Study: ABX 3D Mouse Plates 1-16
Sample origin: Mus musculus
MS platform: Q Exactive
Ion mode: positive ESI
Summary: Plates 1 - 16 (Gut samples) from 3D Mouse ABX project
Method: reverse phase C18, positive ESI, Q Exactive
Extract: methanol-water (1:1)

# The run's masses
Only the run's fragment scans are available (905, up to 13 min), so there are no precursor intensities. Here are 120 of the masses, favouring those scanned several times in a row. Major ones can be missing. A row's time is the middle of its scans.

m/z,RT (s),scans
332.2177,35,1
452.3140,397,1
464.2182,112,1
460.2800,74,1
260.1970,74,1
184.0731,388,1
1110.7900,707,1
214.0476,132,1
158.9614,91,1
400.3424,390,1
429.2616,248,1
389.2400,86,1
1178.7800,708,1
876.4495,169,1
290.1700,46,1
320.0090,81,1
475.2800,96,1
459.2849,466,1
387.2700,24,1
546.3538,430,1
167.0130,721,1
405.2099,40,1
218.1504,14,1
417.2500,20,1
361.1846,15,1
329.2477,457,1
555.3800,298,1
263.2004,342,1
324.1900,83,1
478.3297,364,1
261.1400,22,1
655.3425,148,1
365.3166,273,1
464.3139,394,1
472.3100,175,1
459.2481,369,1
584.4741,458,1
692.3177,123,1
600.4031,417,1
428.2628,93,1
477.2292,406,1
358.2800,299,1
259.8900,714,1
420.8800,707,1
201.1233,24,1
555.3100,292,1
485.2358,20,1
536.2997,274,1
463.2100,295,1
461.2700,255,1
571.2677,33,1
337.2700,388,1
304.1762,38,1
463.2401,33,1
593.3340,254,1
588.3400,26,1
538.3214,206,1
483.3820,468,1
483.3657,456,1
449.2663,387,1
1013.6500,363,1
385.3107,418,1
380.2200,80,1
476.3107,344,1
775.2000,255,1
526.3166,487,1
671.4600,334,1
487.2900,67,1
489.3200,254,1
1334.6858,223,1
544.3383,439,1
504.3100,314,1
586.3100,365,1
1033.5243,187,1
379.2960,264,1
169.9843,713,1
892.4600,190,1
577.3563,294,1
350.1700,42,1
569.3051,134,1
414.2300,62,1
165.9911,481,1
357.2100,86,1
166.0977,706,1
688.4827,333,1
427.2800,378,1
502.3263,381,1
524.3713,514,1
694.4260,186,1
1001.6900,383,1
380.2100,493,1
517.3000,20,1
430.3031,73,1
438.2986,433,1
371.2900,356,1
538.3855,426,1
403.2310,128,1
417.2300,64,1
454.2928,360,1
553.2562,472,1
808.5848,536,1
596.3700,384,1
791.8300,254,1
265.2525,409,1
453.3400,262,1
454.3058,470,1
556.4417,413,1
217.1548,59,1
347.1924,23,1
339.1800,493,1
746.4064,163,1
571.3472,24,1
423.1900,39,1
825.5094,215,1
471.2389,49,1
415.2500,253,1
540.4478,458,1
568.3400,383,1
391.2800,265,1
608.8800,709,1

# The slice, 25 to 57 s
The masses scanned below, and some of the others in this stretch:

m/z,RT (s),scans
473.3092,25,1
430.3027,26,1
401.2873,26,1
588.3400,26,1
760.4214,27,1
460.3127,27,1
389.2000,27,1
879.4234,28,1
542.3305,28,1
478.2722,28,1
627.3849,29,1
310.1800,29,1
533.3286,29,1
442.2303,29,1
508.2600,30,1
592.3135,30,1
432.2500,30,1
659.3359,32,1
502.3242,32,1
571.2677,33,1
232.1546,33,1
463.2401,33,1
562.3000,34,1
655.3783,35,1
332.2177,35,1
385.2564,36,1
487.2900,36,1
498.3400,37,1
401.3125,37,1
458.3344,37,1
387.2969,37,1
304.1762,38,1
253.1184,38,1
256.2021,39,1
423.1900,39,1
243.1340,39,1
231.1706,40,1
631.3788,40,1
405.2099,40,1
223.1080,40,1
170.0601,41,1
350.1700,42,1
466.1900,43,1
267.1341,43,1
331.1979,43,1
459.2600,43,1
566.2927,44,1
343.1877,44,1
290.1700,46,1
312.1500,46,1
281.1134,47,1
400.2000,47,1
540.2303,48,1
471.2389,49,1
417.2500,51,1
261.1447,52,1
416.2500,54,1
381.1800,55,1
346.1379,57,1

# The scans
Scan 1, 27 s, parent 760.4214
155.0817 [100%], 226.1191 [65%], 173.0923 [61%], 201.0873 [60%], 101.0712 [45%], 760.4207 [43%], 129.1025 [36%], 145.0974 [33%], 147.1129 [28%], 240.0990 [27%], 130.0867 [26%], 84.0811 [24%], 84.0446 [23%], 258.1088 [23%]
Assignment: Likely formula C32H57N9O12 ([M+H]+, ion C32H58N9O12+). (p = 0.83).
Peaks: 760.4207 = C32H58N9O12+ precursor; 258.1088 = C10H16N3O5+; 226.1191 = C10H16N3O3+; 201.0873 = C8H13N2O4+; 173.0923 = C7H13N2O3+; 155.0817 = C7H11N2O2+; 147.1129 = C6H15N2O2+; 145.0974 = C6H13N2O2+; 130.0867 = C6H12NO2+; 129.1025 = C6H13N2O+; 101.0712 = C4H9N2O+; 84.0811 = C5H10N+; 84.0446 = C4H6NO+

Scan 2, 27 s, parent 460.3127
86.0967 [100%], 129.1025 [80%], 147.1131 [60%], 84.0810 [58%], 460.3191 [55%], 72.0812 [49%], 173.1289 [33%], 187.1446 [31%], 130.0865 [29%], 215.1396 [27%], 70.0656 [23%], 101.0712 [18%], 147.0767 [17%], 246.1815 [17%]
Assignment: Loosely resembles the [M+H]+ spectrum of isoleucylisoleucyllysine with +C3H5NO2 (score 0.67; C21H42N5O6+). Ranked ion formulas (unconfirmed): C21H42N5O6+ 0.18. By mass alone: 173.1289 C8H17N2O2+, 147.1131 C6H15N2O2+, 147.0767 C5H11N2O3+, 130.0865 C6H12NO2+, 129.1025 C6H13N2O+, 101.0712 C4H9N2O+, 86.0967 C5H12N+, 84.0810 C5H10N+, 72.0812 C4H10N+, 70.0656 C4H8N+. Possible markers: 86.0967 (leucine or isoleucine immonium), 84.0810 (lysine or pipecolate immonium), 70.0656 (proline immonium).

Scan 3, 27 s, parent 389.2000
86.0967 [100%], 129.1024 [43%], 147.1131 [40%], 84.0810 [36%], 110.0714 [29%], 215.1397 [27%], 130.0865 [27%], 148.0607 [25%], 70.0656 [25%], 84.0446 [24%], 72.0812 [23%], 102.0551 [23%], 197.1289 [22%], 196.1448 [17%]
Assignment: By mass alone: 147.1131 C6H15N2O2+, 130.0865 C6H12NO2+, 129.1024 C6H13N2O+, 110.0714 C5H8N3+, 102.0551 C4H8NO2+, 86.0967 C5H12N+, 84.0810 C5H10N+, 84.0446 C4H6NO+, 72.0812 C4H10N+, 70.0656 C4H8N+. Possible markers: 110.0714 (histidine immonium), 86.0967 (leucine or isoleucine immonium), 84.0810 (lysine or pipecolate immonium).

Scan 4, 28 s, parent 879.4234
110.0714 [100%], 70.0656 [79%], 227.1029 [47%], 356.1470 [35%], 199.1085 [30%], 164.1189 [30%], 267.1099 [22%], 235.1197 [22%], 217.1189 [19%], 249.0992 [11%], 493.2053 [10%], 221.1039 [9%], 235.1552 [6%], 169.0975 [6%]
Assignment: Likely formula C38H58N10O14 ([M+H]+, ion C38H59N10O14+). (p = 0.83). Class: Polypeptides.
Peaks: 249.0992 = C11H13N4O3+; 235.1197 = C11H15N4O2+; 227.1029 = C10H15N2O4+; 221.1039 = C10H13N4O2+; 217.1189 = C9H17N2O4+; 199.1085 = C9H15N2O3+; 169.0975 = C8H13N2O2+; 164.1189 = C9H14N3+; 110.0714 = C5H8N3+; 70.0656 = C4H8N+
Candidates for C38H58N10O14 [M+H]+, with the chance of each: CC(NC(=O)C(N)C(C)C)C(=O)N1CCCC1C(=O)NC(CCC(=O)O)C(=O)NC(CCC(=O)O)C(=O)NC(Cc1cnc[nH]1)C(=O)N1CCCC1C(=O)NC(C(=O)O)C(C)O 0.22; not listed 0.78

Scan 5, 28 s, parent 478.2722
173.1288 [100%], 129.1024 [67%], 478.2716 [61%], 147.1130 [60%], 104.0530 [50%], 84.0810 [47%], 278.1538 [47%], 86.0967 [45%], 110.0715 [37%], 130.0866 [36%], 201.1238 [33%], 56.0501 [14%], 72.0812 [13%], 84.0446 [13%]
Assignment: Likely formula C20H39N5O6S ([M+H]+, ion C20H40N5O6S+). (p = 0.85).
Peaks: 478.2716 = C20H40N5O6S+ precursor; 278.1538 = C11H24N3O3S+; 201.1238 = C9H17N2O3+; 173.1288 = C8H17N2O2+; 147.1130 = C6H15N2O2+; 130.0866 = C6H12NO2+; 129.1024 = C6H13N2O+; 110.0715 = C5H8N3+; 104.0530 = C4H10NS+; 86.0967 = C5H12N+; 84.0810 = C5H10N+; 84.0446 = C4H6NO+; 72.0812 = C4H10N+; 56.0501 = C3H6N+
Candidates for C20H39N5O6S [M+H]+, with the chance of each: CCC(C)C(NC(=O)C(N)CO)C(=O)NC(CCSC)C(=O)NC(CCCCN)C(=O)O (in silico) 0.06; CSCCC(NC(=O)C(CC(C)C)NC(=O)C(N)CO)C(=O)NC(CCCCN)C(=O)O (in silico) 0.04; not listed 0.90

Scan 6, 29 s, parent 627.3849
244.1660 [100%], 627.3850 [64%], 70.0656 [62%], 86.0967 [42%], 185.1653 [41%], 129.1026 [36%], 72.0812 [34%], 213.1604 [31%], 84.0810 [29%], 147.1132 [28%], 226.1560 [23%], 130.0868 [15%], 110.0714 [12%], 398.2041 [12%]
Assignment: Likely formula C28H50N8O8 ([M+H]+, ion C28H51N8O8+). (p = 0.80).
Peaks: 627.3850 = C28H51N8O8+ precursor; 398.2041 = C17H28N5O6+; 244.1660 = C11H22N3O3+; 226.1560 = C11H20N3O2+; 213.1604 = C11H21N2O2+; 185.1653 = C10H21N2O+; 147.1132 = C6H15N2O2+; 130.0868 = C6H12NO2+; 129.1026 = C6H13N2O+; 110.0714 = C5H8N3+; 86.0967 = C5H12N+; 84.0810 = C5H10N+; 72.0812 = C4H10N+; 70.0656 = C4H8N+

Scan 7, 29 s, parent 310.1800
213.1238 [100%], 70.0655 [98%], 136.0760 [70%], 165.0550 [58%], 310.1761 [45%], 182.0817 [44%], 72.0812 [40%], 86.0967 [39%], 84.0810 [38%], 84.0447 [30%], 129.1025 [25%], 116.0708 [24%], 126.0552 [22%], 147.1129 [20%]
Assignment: Tentative composition C20H24NO2+. This spectrum alone may not be enough to confirm it. (p = 0.67).
Peaks: 136.0760 = C8H10NO+ (loss of C12H14O); 126.0552 = C6H8NO2+ (loss of C14H16); 116.0708 = C5H10NO2+ (loss of C15H14); 86.0967 = C5H12N+; 84.0810 = C5H10N+; 84.0447 = C4H6NO+; 72.0812 = C4H10N+; 70.0655 = C4H8N+

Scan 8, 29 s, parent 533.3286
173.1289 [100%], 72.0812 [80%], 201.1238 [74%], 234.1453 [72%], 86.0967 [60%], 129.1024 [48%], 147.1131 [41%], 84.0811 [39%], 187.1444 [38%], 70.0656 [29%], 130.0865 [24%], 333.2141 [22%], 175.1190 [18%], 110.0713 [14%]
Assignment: Ranked ion formulas (unconfirmed): C23H45N6O8+ 0.08. By mass alone: 173.1289 C8H17N2O2+, 147.1131 C6H15N2O2+, 130.0865 C6H12NO2+, 129.1024 C6H13N2O+, 110.0713 C5H8N3+, 86.0967 C5H12N+, 84.0811 C5H10N+, 72.0812 C4H10N+, 70.0656 C4H8N+. Possible markers: 86.0967 (leucine or isoleucine immonium), 84.0811 (lysine or pipecolate immonium), 70.0656 (proline immonium).

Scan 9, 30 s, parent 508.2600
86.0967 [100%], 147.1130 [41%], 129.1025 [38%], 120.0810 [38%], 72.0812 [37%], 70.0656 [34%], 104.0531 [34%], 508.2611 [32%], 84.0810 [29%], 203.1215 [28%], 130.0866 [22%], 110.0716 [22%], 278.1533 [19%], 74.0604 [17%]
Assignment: Likely formula C20H37N5O10 ([M+H]+, ion C20H38N5O10+). This scan alone may not settle the call. (p = 0.77).
Peaks: 508.2611 = C20H38N5O10+ precursor; 147.1130 = C6H15N2O2+; 130.0866 = C6H12NO2+; 129.1025 = C6H13N2O+; 120.0810 = C8H10N+; 110.0716 = C5H8N3+; 86.0967 = C5H12N+; 84.0810 = C5H10N+; 74.0604 = C3H8NO+; 72.0812 = C4H10N+; 70.0656 = C4H8N+

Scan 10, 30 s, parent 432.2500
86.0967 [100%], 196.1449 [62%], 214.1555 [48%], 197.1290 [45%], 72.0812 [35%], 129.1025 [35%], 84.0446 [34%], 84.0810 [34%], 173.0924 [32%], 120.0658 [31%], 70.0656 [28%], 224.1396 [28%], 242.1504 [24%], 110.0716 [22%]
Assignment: Ranked ion formulas (unconfirmed): C23H34N3O5+ 0.70. The first would be C23H33N3O5 as [M+H]+. Under C23H34N3O5+: fragments: 242.1504 C11H20N3O3+, 224.1396 C11H18N3O2+, 214.1555 C10H20N3O2+, 197.1290 C10H17N2O2+, 196.1449 C10H18N3O+, 173.0924 C7H13N2O3+, 129.1025 C6H13N2O+, 120.0658 C4H10NO3+, 110.0716 C5H8N3+, 86.0967 C5H12N+, 84.0810 C5H10N+, 84.0446 C4H6NO+, 72.0812 C4H10N+, 70.0656 C4H8N+.

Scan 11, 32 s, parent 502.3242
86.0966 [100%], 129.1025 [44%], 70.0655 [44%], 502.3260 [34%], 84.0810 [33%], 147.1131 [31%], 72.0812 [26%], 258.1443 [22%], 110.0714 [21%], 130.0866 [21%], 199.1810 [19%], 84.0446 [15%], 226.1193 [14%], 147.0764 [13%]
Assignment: Likely formula C23H43N5O7 ([M+H]+, ion C23H44N5O7+). (p = 0.90).
Peaks: 502.3260 = C23H44N5O7+ precursor; 258.1443 = C11H20N3O4+; 226.1193 = C10H16N3O3+; 199.1810 = C11H23N2O+; 147.1131 = C6H15N2O2+; 147.0764 = C5H11N2O3+; 130.0866 = C6H12NO2+; 129.1025 = C6H13N2O+; 110.0714 = C5H8N3+; 86.0966 = C5H12N+; 84.0810 = C5H10N+; 84.0446 = C4H6NO+; 72.0812 = C4H10N+; 70.0655 = C4H8N+

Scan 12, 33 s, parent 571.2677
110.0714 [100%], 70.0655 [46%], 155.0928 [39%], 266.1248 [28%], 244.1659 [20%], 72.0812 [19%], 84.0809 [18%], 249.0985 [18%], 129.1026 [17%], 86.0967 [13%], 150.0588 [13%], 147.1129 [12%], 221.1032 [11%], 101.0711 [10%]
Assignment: [M+H]+ of C23H38N8O7S; probably CSCCC(NC(=O)C(NC(=O)CNC(=O)C(CCC(N)=O)NC(=O)C(N)Cc1cnc[nH]1)C(C)C)C(=O)O or a near isomer. (p = 0.71).
Peaks: 249.0985 = C11H13N4O3+; 244.1659 = C11H22N3O3+; 155.0928 = C6H11N4O+; 150.0588 = C5H12NO2S+; 147.1129 = C6H15N2O2+; 129.1026 = C6H13N2O+; 110.0714 = C5H8N3+; 101.0711 = C4H9N2O+; 86.0967 = C5H12N+; 84.0809 = C5H10N+; 72.0812 = C4H10N+; 70.0655 = C4H8N+

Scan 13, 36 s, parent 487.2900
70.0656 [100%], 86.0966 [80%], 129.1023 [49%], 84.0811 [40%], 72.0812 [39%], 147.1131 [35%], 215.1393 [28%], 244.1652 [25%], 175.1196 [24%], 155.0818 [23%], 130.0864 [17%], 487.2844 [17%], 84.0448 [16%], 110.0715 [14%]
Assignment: Tentative composition C21H39N6O7+. (p = 0.75).
Peaks: 487.2844 = C21H39N6O7+ precursor; 244.1652 = C11H22N3O3+; 215.1393 = C10H19N2O3+; 175.1196 = C6H15N4O2+; 155.0818 = C7H11N2O2+; 147.1131 = C6H15N2O2+; 130.0864 = C6H12NO2+; 129.1023 = C6H13N2O+; 110.0715 = C5H8N3+; 86.0966 = C5H12N+; 84.0811 = C5H10N+; 84.0448 = C4H6NO+; 72.0812 = C4H10N+; 70.0656 = C4H8N+

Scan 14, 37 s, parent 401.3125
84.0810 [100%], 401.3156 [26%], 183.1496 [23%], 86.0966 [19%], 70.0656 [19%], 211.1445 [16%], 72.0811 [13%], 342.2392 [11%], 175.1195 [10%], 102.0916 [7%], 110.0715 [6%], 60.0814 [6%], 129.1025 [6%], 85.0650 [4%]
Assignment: Tentative composition C20H41N4O4+. (p = 0.74).
Peaks: 401.3156 = C20H41N4O4+ precursor; 342.2392 = C17H32N3O4+ (loss of C3H9N); 211.1445 = C11H19N2O2+ (loss of C9H22N2O2); 183.1496 = C10H19N2O+; 175.1195 = C6H15N4O2+; 129.1025 = C6H13N2O+; 110.0715 = C5H8N3+; 102.0916 = C5H12NO+; 86.0966 = C5H12N+; 85.0650 = C5H9O+; 84.0810 = C5H10N+; 72.0811 = C4H10N+; 70.0656 = C4H8N+; 60.0814 = C3H10N+

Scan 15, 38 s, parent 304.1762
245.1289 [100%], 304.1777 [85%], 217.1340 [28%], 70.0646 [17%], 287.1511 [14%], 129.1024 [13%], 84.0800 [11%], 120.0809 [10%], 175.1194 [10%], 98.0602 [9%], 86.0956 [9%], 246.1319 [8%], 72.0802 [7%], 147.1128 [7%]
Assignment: [M+H]+ of C15H21N5O2; probably N=C(N)NCCCC1NC(=O)C(Cc2ccccc2)NC1=O or a near isomer. (p = 0.74).
Peaks: 304.1777 = C15H22N5O2+ precursor; 287.1511 = C15H19N4O2+ (loss of NH3); 245.1289 = C14H17N2O2+ (loss of CH5N3); 217.1340 = C13H17N2O+ (loss of C2H5N3O); 175.1194 = C6H15N4O2+ (loss of C9H7N); 147.1128 = C6H15N2O2+ (loss of C9H7N3); 129.1024 = C6H13N2O+ (loss of C9H9N3O); 120.0809 = C8H10N+ (loss of C7H12N4O2); 98.0602 = C5H8NO+; 86.0956 = C5H12N+; 84.0800 = C5H10N+; 72.0802 = C4H10N+; 70.0646 = C4H8N+

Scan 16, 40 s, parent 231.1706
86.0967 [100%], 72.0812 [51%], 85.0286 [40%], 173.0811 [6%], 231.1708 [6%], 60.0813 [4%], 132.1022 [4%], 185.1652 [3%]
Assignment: [M+H]+ of C11H22N2O3; a weak lead is ValylIsoleucine, CCC(C)C(NC(=O)C(N)C(C)C)C(=O)O or something close to it. (p = 0.52).
Peaks: 231.1708 = C11H23N2O3+ precursor; 86.0967 = C5H12N+ (loss of C6H11NO3); 85.0286 = C4H5O2+ (loss of C7H18N2O); 72.0812 = C4H10N+ (loss of C7H13NO3)

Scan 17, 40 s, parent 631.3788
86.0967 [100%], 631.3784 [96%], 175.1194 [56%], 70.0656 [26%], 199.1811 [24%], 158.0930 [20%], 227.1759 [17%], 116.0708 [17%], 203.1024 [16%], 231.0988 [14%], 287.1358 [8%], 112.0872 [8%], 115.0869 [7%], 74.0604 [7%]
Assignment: Likely formula C27H50N8O9 ([M+H]+, ion C27H51N8O9+). (p = 0.87).
Peaks: 631.3784 = C27H51N8O9+ precursor; 227.1759 = C12H23N2O2+; 203.1024 = C8H15N2O4+; 199.1811 = C11H23N2O+; 175.1194 = C6H15N4O2+; 158.0930 = C6H12N3O2+; 116.0708 = C5H10NO2+; 115.0869 = C5H11N2O+; 112.0872 = C5H10N3+; 86.0967 = C5H12N+; 74.0604 = C3H8NO+; 70.0656 = C4H8N+

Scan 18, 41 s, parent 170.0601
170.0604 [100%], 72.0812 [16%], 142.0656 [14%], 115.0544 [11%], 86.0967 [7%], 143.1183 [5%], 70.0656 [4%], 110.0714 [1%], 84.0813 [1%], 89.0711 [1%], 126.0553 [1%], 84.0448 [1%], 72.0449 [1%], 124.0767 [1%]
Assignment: The ion is C11H8NO+.

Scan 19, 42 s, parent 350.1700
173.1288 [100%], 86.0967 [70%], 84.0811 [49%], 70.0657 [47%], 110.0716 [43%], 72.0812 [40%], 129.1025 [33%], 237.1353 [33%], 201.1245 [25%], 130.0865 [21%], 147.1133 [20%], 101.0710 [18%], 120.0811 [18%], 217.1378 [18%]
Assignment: By mass alone: 173.1288 C8H17N2O2+, 147.1133 C6H15N2O2+, 130.0865 C6H12NO2+, 129.1025 C6H13N2O+, 120.0811 C8H10N+, 110.0716 C5H8N3+, 101.0710 C4H9N2O+, 86.0967 C5H12N+, 84.0811 C5H10N+, 72.0812 C4H10N+, 70.0657 C4H8N+. Possible markers: 120.0811 (phenylalanine immonium), 110.0716 (histidine immonium), 86.0967 (leucine or isoleucine immonium).

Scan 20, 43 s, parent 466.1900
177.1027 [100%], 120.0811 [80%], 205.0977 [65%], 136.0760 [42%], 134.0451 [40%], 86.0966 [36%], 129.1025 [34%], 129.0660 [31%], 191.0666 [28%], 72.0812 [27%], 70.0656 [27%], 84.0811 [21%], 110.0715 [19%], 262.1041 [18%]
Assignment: By mass alone: 136.0760 C8H10NO+, 129.1025 C6H13N2O+, 129.0660 C5H9N2O2+, 120.0811 C8H10N+, 110.0715 C5H8N3+, 86.0966 C5H12N+, 84.0811 C5H10N+, 72.0812 C4H10N+, 70.0656 C4H8N+. Possible markers: 136.0760 (tyrosine immonium), 120.0811 (phenylalanine immonium), 110.0715 (histidine immonium).

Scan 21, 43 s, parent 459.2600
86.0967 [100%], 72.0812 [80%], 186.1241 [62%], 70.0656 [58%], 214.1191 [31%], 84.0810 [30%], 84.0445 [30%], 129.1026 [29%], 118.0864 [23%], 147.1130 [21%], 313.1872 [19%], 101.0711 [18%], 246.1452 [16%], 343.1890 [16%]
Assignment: Tentative composition C24H35N4O5+. This spectrum alone may not be enough to confirm it. (p = 0.77).
Peaks: 343.1890 = C19H25N3O3+•; 313.1872 = C14H25N4O4+ (loss of C10H10O); 246.1452 = C10H20N3O4+; 214.1191 = C9H16N3O3+; 186.1241 = C8H16N3O2+; 147.1130 = C6H15N2O2+; 129.1026 = C6H13N2O+; 118.0864 = C5H12NO2+; 101.0711 = C4H9N2O+; 86.0967 = C5H12N+; 84.0810 = C5H10N+; 84.0445 = C4H6NO+; 72.0812 = C4H10N+; 70.0656 = C4H8N+
Candidates for C24H34N4O5 [M+H]+, with the chance of each: CC(C)C(N)C(=O)N1CCCC1C(=O)N1CCCC1C(=O)NC(Cc1ccccc1)C(=O)O (in silico) 0.16; not listed 0.84

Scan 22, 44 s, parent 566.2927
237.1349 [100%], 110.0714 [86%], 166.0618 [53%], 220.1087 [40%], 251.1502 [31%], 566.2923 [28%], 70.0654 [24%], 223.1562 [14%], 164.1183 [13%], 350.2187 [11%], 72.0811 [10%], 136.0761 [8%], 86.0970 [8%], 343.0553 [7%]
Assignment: Tentative composition C25H40N7O8+. (p = 0.75).
Peaks: 566.2923 = C25H40N7O8+ precursor; 237.1349 = C11H17N4O2+; 223.1562 = C11H19N4O+; 220.1087 = C11H14N3O2+; 166.0618 = C7H8N3O2+; 164.1183 = C9H14N3+; 136.0761 = C8H10NO+; 110.0714 = C5H8N3+; 86.0970 = C5H12N+; 72.0811 = C4H10N+; 70.0654 = C4H8N+

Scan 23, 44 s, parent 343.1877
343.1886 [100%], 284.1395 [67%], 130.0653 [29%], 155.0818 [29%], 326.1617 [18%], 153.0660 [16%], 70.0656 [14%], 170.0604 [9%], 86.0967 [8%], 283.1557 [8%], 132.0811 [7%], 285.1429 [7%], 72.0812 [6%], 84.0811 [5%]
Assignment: [M+H]+ of C17H22N6O2; a weak lead is NC(N)=NCCCC1NC(=O)C(Cc2c[nH]c3ccccc23)NC1=O or something close to it. (p = 0.54). Class: Indoles and derivatives.
Peaks: 343.1886 = C17H23N6O2+ precursor; 326.1617 = C17H20N5O2+ (loss of NH3); 284.1395 = C16H18N3O2+ (loss of CH5N3); 283.1557 = C16H19N4O+ (loss of CH4N2O); 170.0604 = C11H8NO+ (loss of C6H15N5O); 155.0818 = C7H11N2O2+ (loss of C10H12N4); 153.0660 = C7H9N2O2+ (loss of C10H14N4); 132.0811 = C9H10N+; 130.0653 = C9H8N+; 86.0967 = C5H12N+; 84.0811 = C5H10N+; 72.0812 = C4H10N+; 70.0656 = C4H8N+

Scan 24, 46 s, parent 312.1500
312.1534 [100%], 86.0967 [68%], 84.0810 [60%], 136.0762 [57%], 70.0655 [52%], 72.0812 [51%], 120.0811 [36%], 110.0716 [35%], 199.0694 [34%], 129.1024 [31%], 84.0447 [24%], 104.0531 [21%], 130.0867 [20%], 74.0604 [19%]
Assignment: By mass alone: 130.0867 C6H12NO2+, 129.1024 C6H13N2O+, 120.0811 C8H10N+, 110.0716 C5H8N3+, 86.0967 C5H12N+, 84.0810 C5H10N+, 84.0447 C4H6NO+, 74.0604 C3H8NO+, 72.0812 C4H10N+, 70.0655 C4H8N+. Possible markers: 120.0811 (phenylalanine immonium), 110.0716 (histidine immonium), 86.0967 (leucine or isoleucine immonium).

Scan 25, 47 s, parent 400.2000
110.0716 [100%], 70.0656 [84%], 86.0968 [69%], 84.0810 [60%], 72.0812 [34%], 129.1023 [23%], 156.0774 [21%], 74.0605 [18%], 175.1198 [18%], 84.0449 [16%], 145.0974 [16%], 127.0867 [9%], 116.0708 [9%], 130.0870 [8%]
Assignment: [M+H]+ of C20H25N5O4; a weak lead is O=C(O)C(Cc1ccccc1)NC(=O)C(Cc1cnc[nH]1)NC(=O)C1CCCN1 or something close to it. This scan alone may not settle the call. (p = 0.54).
Peaks: 175.1198 = C6H15N4O2+; 156.0774 = C6H10N3O2+; 145.0974 = C6H13N2O2+; 130.0870 = C6H12NO2+; 129.1023 = C6H13N2O+; 127.0867 = C6H11N2O+; 116.0708 = C5H10NO2+; 110.0716 = C5H8N3+; 86.0968 = C5H12N+; 84.0810 = C5H10N+; 84.0449 = C4H6NO+; 74.0605 = C3H8NO+; 72.0812 = C4H10N+; 70.0656 = C4H8N+

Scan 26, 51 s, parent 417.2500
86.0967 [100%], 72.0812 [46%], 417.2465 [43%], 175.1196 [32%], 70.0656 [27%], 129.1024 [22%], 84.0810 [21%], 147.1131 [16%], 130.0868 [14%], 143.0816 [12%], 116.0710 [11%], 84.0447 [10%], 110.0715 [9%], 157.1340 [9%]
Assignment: Ranked ion formulas (unconfirmed): C22H33N4O4+ 0.26. By mass alone: 157.1340 C8H17N2O+, 147.1131 C6H15N2O2+, 143.0816 C6H11N2O2+, 130.0868 C6H12NO2+, 129.1024 C6H13N2O+, 116.0710 C5H10NO2+, 110.0715 C5H8N3+, 86.0967 C5H12N+, 84.0810 C5H10N+, 84.0447 C4H6NO+, 72.0812 C4H10N+, 70.0656 C4H8N+. Possible markers: 86.0967 (leucine or isoleucine immonium), 84.0810 (lysine or pipecolate immonium), 70.0656 (proline immonium).

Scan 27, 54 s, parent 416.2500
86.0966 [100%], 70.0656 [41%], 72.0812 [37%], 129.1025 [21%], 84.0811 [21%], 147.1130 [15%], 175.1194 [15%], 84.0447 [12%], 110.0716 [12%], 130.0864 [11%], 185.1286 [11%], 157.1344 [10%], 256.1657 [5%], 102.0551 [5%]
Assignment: Tentative composition C18H34N5O6+. (p = 0.69).
Peaks: 256.1657 = C12H22N3O3+ (loss of C6H12N2O3); 185.1286 = C9H17N2O2+; 175.1194 = C6H15N4O2+; 157.1344 = C8H17N2O+; 147.1130 = C6H15N2O2+; 130.0864 = C6H12NO2+; 129.1025 = C6H13N2O+; 110.0716 = C5H8N3+; 102.0551 = C4H8NO2+; 86.0966 = C5H12N+; 84.0811 = C5H10N+; 84.0447 = C4H6NO+; 72.0812 = C4H10N+; 70.0656 = C4H8N+

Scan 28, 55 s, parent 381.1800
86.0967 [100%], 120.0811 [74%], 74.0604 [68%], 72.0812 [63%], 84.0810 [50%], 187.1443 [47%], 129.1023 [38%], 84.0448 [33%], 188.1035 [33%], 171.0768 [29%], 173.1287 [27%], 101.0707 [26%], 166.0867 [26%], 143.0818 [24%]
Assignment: Ranked ion formulas (unconfirmed): C22H25N2O4+ 0.37. By mass alone: 173.1287 C8H17N2O2+, 171.0768 C7H11N2O3+, 143.0818 C6H11N2O2+, 129.1023 C6H13N2O+, 120.0811 C8H10N+, 101.0707 C4H9N2O+, 86.0967 C5H12N+, 84.0810 C5H10N+, 84.0448 C4H6NO+, 74.0604 C3H8NO+, 72.0812 C4H10N+. Possible markers: 120.0811 (phenylalanine immonium), 86.0967 (leucine or isoleucine immonium), 84.0810 (lysine or pipecolate immonium).

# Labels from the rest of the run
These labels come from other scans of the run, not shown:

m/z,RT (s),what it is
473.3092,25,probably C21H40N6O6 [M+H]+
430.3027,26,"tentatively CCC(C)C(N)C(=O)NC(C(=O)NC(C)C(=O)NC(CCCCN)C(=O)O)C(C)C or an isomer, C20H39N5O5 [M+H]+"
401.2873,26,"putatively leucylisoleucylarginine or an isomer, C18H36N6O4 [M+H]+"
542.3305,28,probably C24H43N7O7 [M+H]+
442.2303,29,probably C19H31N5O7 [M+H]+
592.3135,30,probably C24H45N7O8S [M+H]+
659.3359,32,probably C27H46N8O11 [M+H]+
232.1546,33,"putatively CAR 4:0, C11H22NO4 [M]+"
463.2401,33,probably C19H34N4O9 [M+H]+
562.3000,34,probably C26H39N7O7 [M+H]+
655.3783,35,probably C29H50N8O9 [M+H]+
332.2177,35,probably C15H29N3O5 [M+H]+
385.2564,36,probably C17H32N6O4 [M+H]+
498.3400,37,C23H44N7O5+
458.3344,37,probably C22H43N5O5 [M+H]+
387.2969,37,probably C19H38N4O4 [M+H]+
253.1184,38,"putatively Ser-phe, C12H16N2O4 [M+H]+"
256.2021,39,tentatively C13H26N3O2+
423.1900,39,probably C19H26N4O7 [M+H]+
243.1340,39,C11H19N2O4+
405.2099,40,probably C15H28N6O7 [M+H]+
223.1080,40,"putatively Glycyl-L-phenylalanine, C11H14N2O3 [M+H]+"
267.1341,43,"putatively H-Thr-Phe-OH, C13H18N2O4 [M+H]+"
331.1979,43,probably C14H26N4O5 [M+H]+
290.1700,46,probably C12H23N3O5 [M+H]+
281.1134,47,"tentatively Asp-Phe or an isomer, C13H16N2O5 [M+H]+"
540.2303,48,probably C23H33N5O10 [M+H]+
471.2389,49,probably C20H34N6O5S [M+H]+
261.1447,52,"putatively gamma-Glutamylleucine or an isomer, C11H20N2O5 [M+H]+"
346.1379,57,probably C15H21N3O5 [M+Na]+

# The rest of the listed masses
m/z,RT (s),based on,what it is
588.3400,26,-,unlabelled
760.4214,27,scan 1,probably C32H57N9O12 [M+H]+
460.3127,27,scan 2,unlabelled
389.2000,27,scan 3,unlabelled
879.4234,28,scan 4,probably C38H58N10O14 [M+H]+
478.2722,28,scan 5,probably C20H39N5O6S [M+H]+
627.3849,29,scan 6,probably C28H50N8O8 [M+H]+
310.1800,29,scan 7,tentatively C20H24NO2+
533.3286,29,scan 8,unlabelled
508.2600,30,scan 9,probably C20H37N5O10 [M+H]+
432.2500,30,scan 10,unlabelled
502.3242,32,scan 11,probably C23H43N5O7 [M+H]+
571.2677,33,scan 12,"likely CSCCC(NC(=O)C(NC(=O)CNC(=O)C(CCC(N)=O)NC(=O)C(N)Cc1cnc[nH]1)C(C)C)C(=O)O or an isomer, C23H38N8O7S [M+H]+"
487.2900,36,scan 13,tentatively C21H39N6O7+
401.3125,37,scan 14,tentatively C20H41N4O4+
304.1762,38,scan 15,"likely N=C(N)NCCCC1NC(=O)C(Cc2ccccc2)NC1=O or an isomer, C15H21N5O2 [M+H]+"
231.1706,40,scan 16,"tentatively ValylIsoleucine or an isomer, C11H22N2O3 [M+H]+"
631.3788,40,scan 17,probably C27H50N8O9 [M+H]+
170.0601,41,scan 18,probably C11H8NO+
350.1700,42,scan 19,unlabelled
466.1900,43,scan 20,unlabelled
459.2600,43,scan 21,tentatively C24H35N4O5+
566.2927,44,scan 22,tentatively C25H40N7O8+
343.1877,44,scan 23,"tentatively NC(N)=NCCCC1NC(=O)C(Cc2c[nH]c3ccccc23)NC1=O or an isomer, C17H22N6O2 [M+H]+"
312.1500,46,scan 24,unlabelled
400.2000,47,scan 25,"tentatively O=C(O)C(Cc1ccccc1)NC(=O)C(Cc1cnc[nH]1)NC(=O)C1CCCN1 or an isomer, C20H25N5O4 [M+H]+"
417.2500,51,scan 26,unlabelled
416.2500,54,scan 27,tentatively C18H34N5O6+
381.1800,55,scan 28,unlabelled